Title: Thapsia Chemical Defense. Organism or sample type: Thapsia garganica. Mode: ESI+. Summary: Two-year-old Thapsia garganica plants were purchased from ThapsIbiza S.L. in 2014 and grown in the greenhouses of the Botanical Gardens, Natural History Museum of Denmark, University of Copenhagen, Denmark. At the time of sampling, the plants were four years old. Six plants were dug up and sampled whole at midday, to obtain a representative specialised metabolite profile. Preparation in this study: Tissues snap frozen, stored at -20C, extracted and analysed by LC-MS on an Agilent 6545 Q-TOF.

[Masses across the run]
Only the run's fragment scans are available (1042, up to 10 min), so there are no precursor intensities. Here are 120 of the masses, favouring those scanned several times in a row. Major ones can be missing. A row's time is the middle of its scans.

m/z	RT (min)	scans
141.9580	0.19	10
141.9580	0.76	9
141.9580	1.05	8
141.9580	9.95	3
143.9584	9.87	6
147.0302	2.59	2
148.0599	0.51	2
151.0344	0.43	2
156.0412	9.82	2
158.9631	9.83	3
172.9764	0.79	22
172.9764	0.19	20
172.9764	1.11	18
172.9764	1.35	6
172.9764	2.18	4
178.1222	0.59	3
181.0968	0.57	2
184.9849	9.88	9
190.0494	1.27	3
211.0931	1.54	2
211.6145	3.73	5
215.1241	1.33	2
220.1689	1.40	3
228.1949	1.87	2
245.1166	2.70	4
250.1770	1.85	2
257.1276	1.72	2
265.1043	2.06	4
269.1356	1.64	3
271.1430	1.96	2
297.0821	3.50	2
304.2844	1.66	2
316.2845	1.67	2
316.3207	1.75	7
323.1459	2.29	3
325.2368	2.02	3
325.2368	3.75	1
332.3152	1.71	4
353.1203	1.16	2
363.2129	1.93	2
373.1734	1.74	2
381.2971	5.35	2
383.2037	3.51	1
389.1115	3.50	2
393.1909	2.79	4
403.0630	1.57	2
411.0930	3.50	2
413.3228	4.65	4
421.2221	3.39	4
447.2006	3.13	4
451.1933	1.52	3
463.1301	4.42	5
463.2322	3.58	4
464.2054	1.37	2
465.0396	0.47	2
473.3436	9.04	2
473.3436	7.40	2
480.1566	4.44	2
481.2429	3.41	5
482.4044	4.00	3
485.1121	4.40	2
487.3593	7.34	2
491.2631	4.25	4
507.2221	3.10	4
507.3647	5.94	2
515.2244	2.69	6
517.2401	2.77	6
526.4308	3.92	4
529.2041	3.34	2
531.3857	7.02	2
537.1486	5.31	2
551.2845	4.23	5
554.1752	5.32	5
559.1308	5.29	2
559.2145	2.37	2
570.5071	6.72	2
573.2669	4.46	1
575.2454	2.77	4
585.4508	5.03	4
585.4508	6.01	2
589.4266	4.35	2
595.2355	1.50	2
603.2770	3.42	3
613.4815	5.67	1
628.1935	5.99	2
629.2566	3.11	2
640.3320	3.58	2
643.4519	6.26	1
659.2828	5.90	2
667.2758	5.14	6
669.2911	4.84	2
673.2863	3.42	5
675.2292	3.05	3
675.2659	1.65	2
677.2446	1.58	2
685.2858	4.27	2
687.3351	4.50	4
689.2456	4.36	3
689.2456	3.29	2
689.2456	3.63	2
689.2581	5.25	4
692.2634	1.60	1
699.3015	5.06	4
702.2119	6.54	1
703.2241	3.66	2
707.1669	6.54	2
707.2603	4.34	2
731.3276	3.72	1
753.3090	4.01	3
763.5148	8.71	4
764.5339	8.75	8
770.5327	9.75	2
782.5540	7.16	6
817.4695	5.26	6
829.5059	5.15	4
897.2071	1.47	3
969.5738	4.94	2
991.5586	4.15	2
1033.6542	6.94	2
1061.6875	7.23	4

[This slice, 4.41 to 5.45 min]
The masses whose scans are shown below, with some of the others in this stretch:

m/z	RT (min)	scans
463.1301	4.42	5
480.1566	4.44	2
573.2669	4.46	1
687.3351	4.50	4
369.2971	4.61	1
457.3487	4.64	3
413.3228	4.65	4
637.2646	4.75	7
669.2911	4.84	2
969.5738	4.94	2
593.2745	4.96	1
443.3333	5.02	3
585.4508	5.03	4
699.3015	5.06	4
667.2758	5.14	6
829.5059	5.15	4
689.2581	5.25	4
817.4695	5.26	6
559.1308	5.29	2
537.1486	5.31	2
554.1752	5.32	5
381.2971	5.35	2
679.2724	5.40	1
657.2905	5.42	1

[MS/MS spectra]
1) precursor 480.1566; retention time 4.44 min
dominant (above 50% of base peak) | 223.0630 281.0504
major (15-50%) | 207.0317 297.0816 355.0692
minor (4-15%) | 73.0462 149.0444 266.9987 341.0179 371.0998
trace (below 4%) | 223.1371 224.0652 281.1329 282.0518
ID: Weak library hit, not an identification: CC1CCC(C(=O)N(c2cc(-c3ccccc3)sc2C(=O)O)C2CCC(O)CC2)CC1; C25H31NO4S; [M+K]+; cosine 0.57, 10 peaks.

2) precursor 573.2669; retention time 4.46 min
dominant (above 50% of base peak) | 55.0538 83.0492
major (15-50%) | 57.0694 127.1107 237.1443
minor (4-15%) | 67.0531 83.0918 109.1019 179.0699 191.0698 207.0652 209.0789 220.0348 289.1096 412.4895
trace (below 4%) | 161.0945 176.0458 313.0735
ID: [M+Na]+ of C29H42O10, probably Neohelmanthicin B, CC=C(C)C(=O)OC(c1cc(OC)c2c(c1)OCO2)C(C)OC(=O)C(C)(O)C(C)OC(=O)CCCCCCC. (p = 0.76).
Peak formulas, by exact mass:
55.0538 C4H7+
57.0694 C4H9+
67.0531 C5H7+
83.0492 C5H7O+ (*C(=O)C(C)=CC)
109.1019 C8H13+
127.1107 C8H15O+ (*C(=O)CCCCCCC)
179.0699 C10H11O3+
191.0698 C11H11O3+
207.0652 C11H11O4+
237.1443 C12H22NaO3+
Ranked candidates for C29H42O10 [M+Na]+:
Neohelmanthicin B, CC=C(C)C(=O)OC(c1cc(OC)c2c(c1)OCO2)C(C)OC(=O)C(C)(O)C(C)OC(=O)CCCCCCC: 76%
something else: 24%

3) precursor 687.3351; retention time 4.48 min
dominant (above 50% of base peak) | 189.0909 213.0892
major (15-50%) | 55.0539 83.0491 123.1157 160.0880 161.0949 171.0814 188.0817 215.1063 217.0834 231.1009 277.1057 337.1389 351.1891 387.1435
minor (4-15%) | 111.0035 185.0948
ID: Best ion formula, uncertain: C35H52NaO12+. A better scan would help confirm this. (p = 0.66).
Peak formulas, by exact mass:
55.0539 C4H7+
83.0491 C5H7O+
123.1157 C9H15+
160.0880 C11H12O+•
161.0949 C11H13O+
185.0948 C13H13O+
189.0909 C12H13O2+
215.1063 C14H15O2+
217.0834 C11H14NaO3+
231.1009 C14H15O3+
337.1389 C19H22NaO4+
387.1435 C21H23O7+

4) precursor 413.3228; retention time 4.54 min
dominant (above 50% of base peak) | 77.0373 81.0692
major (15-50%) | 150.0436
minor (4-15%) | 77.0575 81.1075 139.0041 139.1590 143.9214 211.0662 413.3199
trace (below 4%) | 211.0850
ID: Likely formula C22H46O5 ([M+Na]+, ion C22H46NaO5+). A better scan would help confirm this. (p = 0.74).
Peak formulas, by exact mass:
77.0373 C6H5+
81.0692 C6H9+
413.3199 C22H46NaO5+ precursor
Ranked candidates for C22H46O5 [M+Na]+:
2-[2-[2-(2-tetradecoxyethoxy)ethoxy]ethoxy]ethanol, CCCCCCCCCCCCCCOCCOCCOCCOCCO: 35%
something else: 65%

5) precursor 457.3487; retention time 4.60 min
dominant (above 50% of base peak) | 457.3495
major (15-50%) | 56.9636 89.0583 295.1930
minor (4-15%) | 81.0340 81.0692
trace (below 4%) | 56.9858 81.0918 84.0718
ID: Best ion formula, uncertain: C24H50NaO6+. Another ion of the same compound would help confirm this.

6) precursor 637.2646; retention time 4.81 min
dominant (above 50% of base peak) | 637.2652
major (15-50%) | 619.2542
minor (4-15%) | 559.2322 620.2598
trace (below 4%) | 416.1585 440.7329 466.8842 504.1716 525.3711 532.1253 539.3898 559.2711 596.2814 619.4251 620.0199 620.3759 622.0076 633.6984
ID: Best ion formula, uncertain: C36H37N4O7+. (p = 0.59).
Peak formulas, by exact mass:
416.1585 C24H22N3O4+
559.2322 C34H31N4O4+ loss of C2H6O3
559.2711 C35H35N4O3+ loss of CH2O4
619.2542 C36H35N4O6+ loss of H2O
637.2652 C36H37N4O7+ precursor
Ranked candidates for C36H36N4O7 [M+H]+:
COCCC1=Cc2nc1ccc1[nH]c(cc1CCOC)c1nc(ccc3[nH]c2cc3CCOC)-c2ccc(C(=O)O)c(C(=O)OC)c2-1: 21%
COCCC1C=C2C3=C1Cc1cc(N)ncc1CC3C1(C)Oc3c(c(O)c4c(=O)cc(CO)oc4c3Cc3ccnc(N)c32)CC1O (in silico): 3%
something else: 76%

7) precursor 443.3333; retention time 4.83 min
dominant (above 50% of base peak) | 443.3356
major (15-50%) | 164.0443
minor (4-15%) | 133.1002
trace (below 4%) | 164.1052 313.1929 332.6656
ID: Best ion formula, uncertain: C23H48NaO6+. A better scan would help confirm this. (p = 0.78).
Peak formulas, by exact mass:
133.1002 C10H13+
443.3356 C23H48NaO6+ precursor
Ranked candidates for C23H48O6 [M+Na]+:
2-[2-[2-[2-(2-tridecoxyethoxy)ethoxy]ethoxy]ethoxy]ethanol, CCCCCCCCCCCCCOCCOCCOCCOCCOCCO: 20%
CC(C)CCCCCCCCCCOCCOCCOCCOCCOCCO: 3%
something else: 77%

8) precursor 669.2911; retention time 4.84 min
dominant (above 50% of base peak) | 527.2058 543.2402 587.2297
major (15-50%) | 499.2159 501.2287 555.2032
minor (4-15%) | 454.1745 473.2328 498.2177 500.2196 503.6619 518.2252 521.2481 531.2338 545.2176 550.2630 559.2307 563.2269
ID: Likely formula C37H40N4O8 ([M+H]+, ion C37H41N4O8+). A better scan would help confirm this. (p = 0.72).
Peak formulas, by exact mass:
454.1745 C27H24N3O4+
498.2177 C35H30O3+•
499.2159 C25H31N4O7+
527.2058 C32H31O7+
545.2176 C32H33O8+
550.2630 C31H38N2O7+•
563.2269 C33H31N4O5+
587.2297 C35H31N4O5+

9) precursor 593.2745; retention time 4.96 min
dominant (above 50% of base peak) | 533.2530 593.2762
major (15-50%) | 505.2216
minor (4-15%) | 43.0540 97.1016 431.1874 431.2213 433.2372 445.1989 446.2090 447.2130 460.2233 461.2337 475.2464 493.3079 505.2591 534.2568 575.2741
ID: Best ion formula, uncertain: C35H37N4O5+. (p = 0.57).
Peak formulas, by exact mass:
43.0540 C3H7+
97.1016 C7H13+
431.2213 C29H27N4+
461.2337 C30H29N4O+
505.2216 C31H29N4O3+ loss of C4H8O2
505.2591 C32H33N4O2+ loss of C3H4O3
533.2530 C33H33N4O3+ loss of C2H4O2
593.2762 C35H37N4O5+ precursor

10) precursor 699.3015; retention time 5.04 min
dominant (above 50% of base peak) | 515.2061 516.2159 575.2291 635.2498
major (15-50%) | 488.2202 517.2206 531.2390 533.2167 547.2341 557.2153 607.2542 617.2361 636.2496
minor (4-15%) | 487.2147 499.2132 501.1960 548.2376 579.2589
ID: Likely formula C38H42N4O9 ([M+H]+, ion C38H43N4O9+). (p = 0.78).
Peak formulas, by exact mass:
501.1960 C24H29N4O8+
515.2061 C31H31O7+
516.2159 C34H30NO4+
548.2376 C30H34N3O7+
557.2153 C33H33O8+
607.2542 C35H35N4O6+ loss of C3H8O3
617.2361 C36H33N4O6+
635.2498 C36H35N4O7+
636.2496 C37H36N2O8+•

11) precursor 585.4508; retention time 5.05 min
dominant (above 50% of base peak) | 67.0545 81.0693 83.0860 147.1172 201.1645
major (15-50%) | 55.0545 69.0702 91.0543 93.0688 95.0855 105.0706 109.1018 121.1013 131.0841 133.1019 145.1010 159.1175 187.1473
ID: Best ion formula, uncertain: C37H61O5+.
Peak formulas, by exact mass:
55.0545 C4H7+
67.0545 C5H7+
69.0702 C5H9+
81.0693 C6H9+
83.0860 C6H11+
91.0543 C7H7+
93.0688 C7H9+
95.0855 C7H11+
105.0706 C8H9+
109.1018 C8H13+
121.1013 C9H13+
131.0841 C10H11+
133.1019 C10H13+
145.1010 C11H13+
147.1172 C11H15+
159.1175 C12H15+
187.1473 C14H19+
201.1645 C15H21+

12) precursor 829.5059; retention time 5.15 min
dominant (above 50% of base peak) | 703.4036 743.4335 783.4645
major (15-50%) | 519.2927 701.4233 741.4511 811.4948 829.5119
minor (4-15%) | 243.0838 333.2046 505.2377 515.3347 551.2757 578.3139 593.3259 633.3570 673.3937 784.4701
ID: Neutral losses: H2O to 811.4948, C2H6O to 783.4645.

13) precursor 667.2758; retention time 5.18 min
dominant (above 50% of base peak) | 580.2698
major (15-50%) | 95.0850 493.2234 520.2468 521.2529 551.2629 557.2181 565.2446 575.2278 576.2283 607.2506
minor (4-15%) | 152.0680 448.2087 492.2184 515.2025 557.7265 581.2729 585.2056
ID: Likely formula C37H38N4O8 ([M+H]+, ion C37H39N4O8+). A better scan would help confirm this. (p = 0.90).
Peak formulas, by exact mass:
95.0850 C7H11+
515.2025 C31H31O7+
565.2446 C33H33N4O5+
575.2278 C34H31N4O5+ loss of C3H8O3
576.2283 C35H32N2O6+•
580.2698 C36H38NO6+ loss of CHN3O2
607.2506 C35H35N4O6+ loss of C2H4O2

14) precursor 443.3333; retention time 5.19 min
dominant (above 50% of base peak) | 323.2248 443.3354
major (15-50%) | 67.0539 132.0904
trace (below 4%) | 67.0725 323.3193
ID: Best ion formula, uncertain: C23H48NaO6+. A better scan would help confirm this.

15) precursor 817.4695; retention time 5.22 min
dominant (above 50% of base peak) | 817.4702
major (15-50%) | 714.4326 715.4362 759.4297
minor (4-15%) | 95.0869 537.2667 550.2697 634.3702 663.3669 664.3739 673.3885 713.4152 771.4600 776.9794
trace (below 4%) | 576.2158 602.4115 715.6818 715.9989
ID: Best ion formula, uncertain: C43H70NaO13+. (p = 0.83).
Peak formulas, by exact mass:
550.2697 C27H43NaO10+•
663.3669 C34H56NaO11+
664.3739 C34H57NaO11+•
771.4600 C42H68NaO11+ loss of CH2O2
817.4702 C43H70NaO13+ precursor

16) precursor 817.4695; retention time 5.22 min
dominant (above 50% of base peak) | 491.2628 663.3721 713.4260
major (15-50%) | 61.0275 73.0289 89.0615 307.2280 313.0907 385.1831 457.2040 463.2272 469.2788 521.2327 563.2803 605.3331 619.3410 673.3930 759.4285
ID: Best ion formula, uncertain: C43H70NaO13+. A better scan would help confirm this. (p = 0.81).
Peak formulas, by exact mass:
61.0275 C2H5O2+
73.0289 C3H5O2+
307.2280 C19H31O3+
463.2272 C23H36NaO8+
521.2327 C25H38NaO10+
605.3331 C33H49O10+
619.3410 C32H52NaO10+

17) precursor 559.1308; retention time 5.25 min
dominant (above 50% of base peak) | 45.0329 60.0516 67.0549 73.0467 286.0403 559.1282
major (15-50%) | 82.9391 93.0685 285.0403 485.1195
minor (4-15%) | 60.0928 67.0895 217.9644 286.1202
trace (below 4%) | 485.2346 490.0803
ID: Low-mass fragments fit 67.0549 C5H7+, 45.0329 C2H5O+.

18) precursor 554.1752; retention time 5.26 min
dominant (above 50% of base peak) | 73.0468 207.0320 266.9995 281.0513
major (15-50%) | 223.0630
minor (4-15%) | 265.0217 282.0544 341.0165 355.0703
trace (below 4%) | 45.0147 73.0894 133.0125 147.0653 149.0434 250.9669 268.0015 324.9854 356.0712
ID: Reads as siloxane background ion. (p = 0.95)

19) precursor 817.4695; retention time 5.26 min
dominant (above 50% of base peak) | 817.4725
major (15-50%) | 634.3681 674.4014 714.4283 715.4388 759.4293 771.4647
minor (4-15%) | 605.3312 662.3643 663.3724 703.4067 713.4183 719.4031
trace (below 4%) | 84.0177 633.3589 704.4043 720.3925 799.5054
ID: Best ion formula, uncertain: C43H70NaO13+. A better scan would help confirm this. (p = 0.81).
Peak formulas, by exact mass:
703.4067 C39H59O11+
713.4183 C39H62NaO10+
719.4031 C39H59O12+
771.4647 C42H68NaO11+ loss of CH2O2
817.4725 C43H70NaO13+ precursor

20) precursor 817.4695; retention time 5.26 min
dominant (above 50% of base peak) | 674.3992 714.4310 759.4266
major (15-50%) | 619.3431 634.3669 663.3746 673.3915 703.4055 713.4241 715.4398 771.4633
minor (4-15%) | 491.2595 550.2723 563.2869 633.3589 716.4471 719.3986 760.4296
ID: Best ion formula, uncertain: C43H70NaO13+. A better scan would help confirm this. (p = 0.80).
Peak formulas, by exact mass:
563.2869 C30H43O10+
771.4633 C42H68NaO11+ loss of CH2O2

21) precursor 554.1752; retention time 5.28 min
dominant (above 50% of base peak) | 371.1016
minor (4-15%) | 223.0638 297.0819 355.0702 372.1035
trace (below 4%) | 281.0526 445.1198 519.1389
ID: Reads as siloxane background ion. (p = 0.95)

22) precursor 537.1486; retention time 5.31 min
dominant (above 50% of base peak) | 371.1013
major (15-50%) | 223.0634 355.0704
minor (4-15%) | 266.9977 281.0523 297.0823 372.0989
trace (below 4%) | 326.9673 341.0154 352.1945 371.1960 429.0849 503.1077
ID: Reads as siloxane background ion. (p = 0.95)

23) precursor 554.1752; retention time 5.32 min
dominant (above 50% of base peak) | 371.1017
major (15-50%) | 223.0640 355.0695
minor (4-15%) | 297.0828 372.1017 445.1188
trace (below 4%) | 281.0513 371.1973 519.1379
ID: Reads as siloxane background ion. (p = 0.95)

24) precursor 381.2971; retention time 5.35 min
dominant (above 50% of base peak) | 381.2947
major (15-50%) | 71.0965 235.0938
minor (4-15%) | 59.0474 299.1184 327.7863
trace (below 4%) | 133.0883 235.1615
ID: Composition C21H42NaO4+; not identified further. Another ion of the same compound would help confirm this.

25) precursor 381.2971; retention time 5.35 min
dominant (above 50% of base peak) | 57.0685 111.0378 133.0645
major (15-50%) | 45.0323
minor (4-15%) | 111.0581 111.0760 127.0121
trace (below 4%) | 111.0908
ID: Composition C21H42NaO4+; not identified further. Another ion of the same compound would help confirm this.

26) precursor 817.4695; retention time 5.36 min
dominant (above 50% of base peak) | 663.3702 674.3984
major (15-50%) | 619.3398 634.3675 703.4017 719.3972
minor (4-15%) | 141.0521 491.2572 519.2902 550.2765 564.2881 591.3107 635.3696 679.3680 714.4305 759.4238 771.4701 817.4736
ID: Best ion formula, uncertain: C43H70NaO13+. A better scan would help confirm this. (p = 0.77).
Peak formulas, by exact mass:
141.0521 C5H10NaO3+
491.2572 C25H40NaO8+
619.3398 C32H52NaO10+
759.4238 C40H64NaO12+ loss of C3H6O
817.4736 C43H70NaO13+ precursor

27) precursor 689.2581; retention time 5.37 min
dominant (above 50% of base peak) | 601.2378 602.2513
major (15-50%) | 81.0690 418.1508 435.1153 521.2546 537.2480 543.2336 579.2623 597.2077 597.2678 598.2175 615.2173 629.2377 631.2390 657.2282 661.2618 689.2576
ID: Likely formula C37H38N4O8 ([M+Na]+, ion C37H38N4NaO8+). Another ion of the same compound would help confirm this. (p = 0.74).
Peak formulas, by exact mass:
81.0690 C6H9+
579.2623 C34H35N4O5+
615.2173 C34H32N4NaO6+ loss of C3H6O2
631.2390 C36H36N2NaO7+ loss of CH2N2O
657.2282 C36H34N4NaO7+ loss of CH4O
661.2618 C36H38N4NaO7+ loss of CO
689.2576 C37H38N4NaO8+ precursor

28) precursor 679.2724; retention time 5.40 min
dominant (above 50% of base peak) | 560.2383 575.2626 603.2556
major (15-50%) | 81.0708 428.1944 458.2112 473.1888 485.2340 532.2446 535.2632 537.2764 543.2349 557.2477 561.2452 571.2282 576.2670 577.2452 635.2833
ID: Best ion formula, uncertain: C35H44NaO12+. (p = 0.55).
Peak formulas, by exact mass:
81.0708 C6H9+
473.1888 C27H30NaO6+
535.2632 C30H40NaO7+
557.2477 C32H38NaO7+
577.2452 C33H37O9+
635.2833 C34H44NaO10+ loss of CO2

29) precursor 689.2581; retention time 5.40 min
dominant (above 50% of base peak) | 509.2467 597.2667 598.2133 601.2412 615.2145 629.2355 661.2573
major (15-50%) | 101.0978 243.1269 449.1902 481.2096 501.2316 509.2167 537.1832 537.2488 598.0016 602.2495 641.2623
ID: Best ion formula, uncertain: C37H38N4NaO8+. Another ion of the same compound would help confirm this. (p = 0.73).
Peak formulas, by exact mass:
509.2467 C35H34NaO2+
615.2145 C37H31N2O7+
629.2355 C35H34N4NaO6+ loss of C2H4O2
641.2623 C35H37N4O8+ loss of C2HNa
661.2573 C36H38N4NaO7+ loss of CO

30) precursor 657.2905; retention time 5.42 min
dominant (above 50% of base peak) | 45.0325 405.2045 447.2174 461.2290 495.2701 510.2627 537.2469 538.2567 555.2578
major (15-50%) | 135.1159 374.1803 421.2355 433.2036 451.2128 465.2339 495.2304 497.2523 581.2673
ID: Best ion formula, uncertain: C35H45O12+. (p = 0.57).
Peak formulas, by exact mass:
45.0325 C2H5O+
135.1159 C10H15+
405.2045 C26H29O4+
421.2355 C27H33O4+
433.2036 C20H33O10+
447.2174 C28H31O5+
451.2128 C27H31O6+
461.2290 C29H33O5+
465.2339 C21H37O11+
495.2701 C30H39O6+
497.2523 C29H37O7+
537.2469 C31H37O8+
538.2567 C31H38O8+•
555.2578 C31H39O9+

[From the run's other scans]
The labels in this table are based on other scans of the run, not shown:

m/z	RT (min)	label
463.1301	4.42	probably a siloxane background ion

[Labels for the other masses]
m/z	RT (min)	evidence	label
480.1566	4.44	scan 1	unassigned
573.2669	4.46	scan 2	likely Neohelmanthicin B, C29H42O10 [M+Na]+
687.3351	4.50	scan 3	tentatively C35H52NaO12+
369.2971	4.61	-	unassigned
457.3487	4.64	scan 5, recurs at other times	tentatively C24H50NaO6+ (perhaps background, or a peak's tail)
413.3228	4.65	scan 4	probably C22H46O5 [M+Na]+
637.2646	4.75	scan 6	tentatively C36H37N4O7+
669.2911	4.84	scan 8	probably C37H40N4O8 [M+H]+
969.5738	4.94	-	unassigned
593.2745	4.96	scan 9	tentatively C35H37N4O5+
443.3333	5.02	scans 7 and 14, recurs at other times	tentatively C23H48NaO6+ (perhaps background, or a peak's tail)
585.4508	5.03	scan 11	tentatively C37H61O5+
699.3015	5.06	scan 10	probably C38H42N4O9 [M+H]+
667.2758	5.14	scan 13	probably C37H38N4O8 [M+H]+
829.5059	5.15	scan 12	unassigned
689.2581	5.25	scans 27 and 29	probably C37H38N4O8 [M+Na]+
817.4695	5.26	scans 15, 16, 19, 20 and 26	tentatively C43H70NaO13+
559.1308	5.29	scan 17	unassigned
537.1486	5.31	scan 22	probably a siloxane background ion
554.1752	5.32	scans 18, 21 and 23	probably a siloxane background ion
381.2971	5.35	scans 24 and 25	probably C21H42NaO4+
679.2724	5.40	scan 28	tentatively C35H44NaO12+
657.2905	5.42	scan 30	tentatively C35H45O12+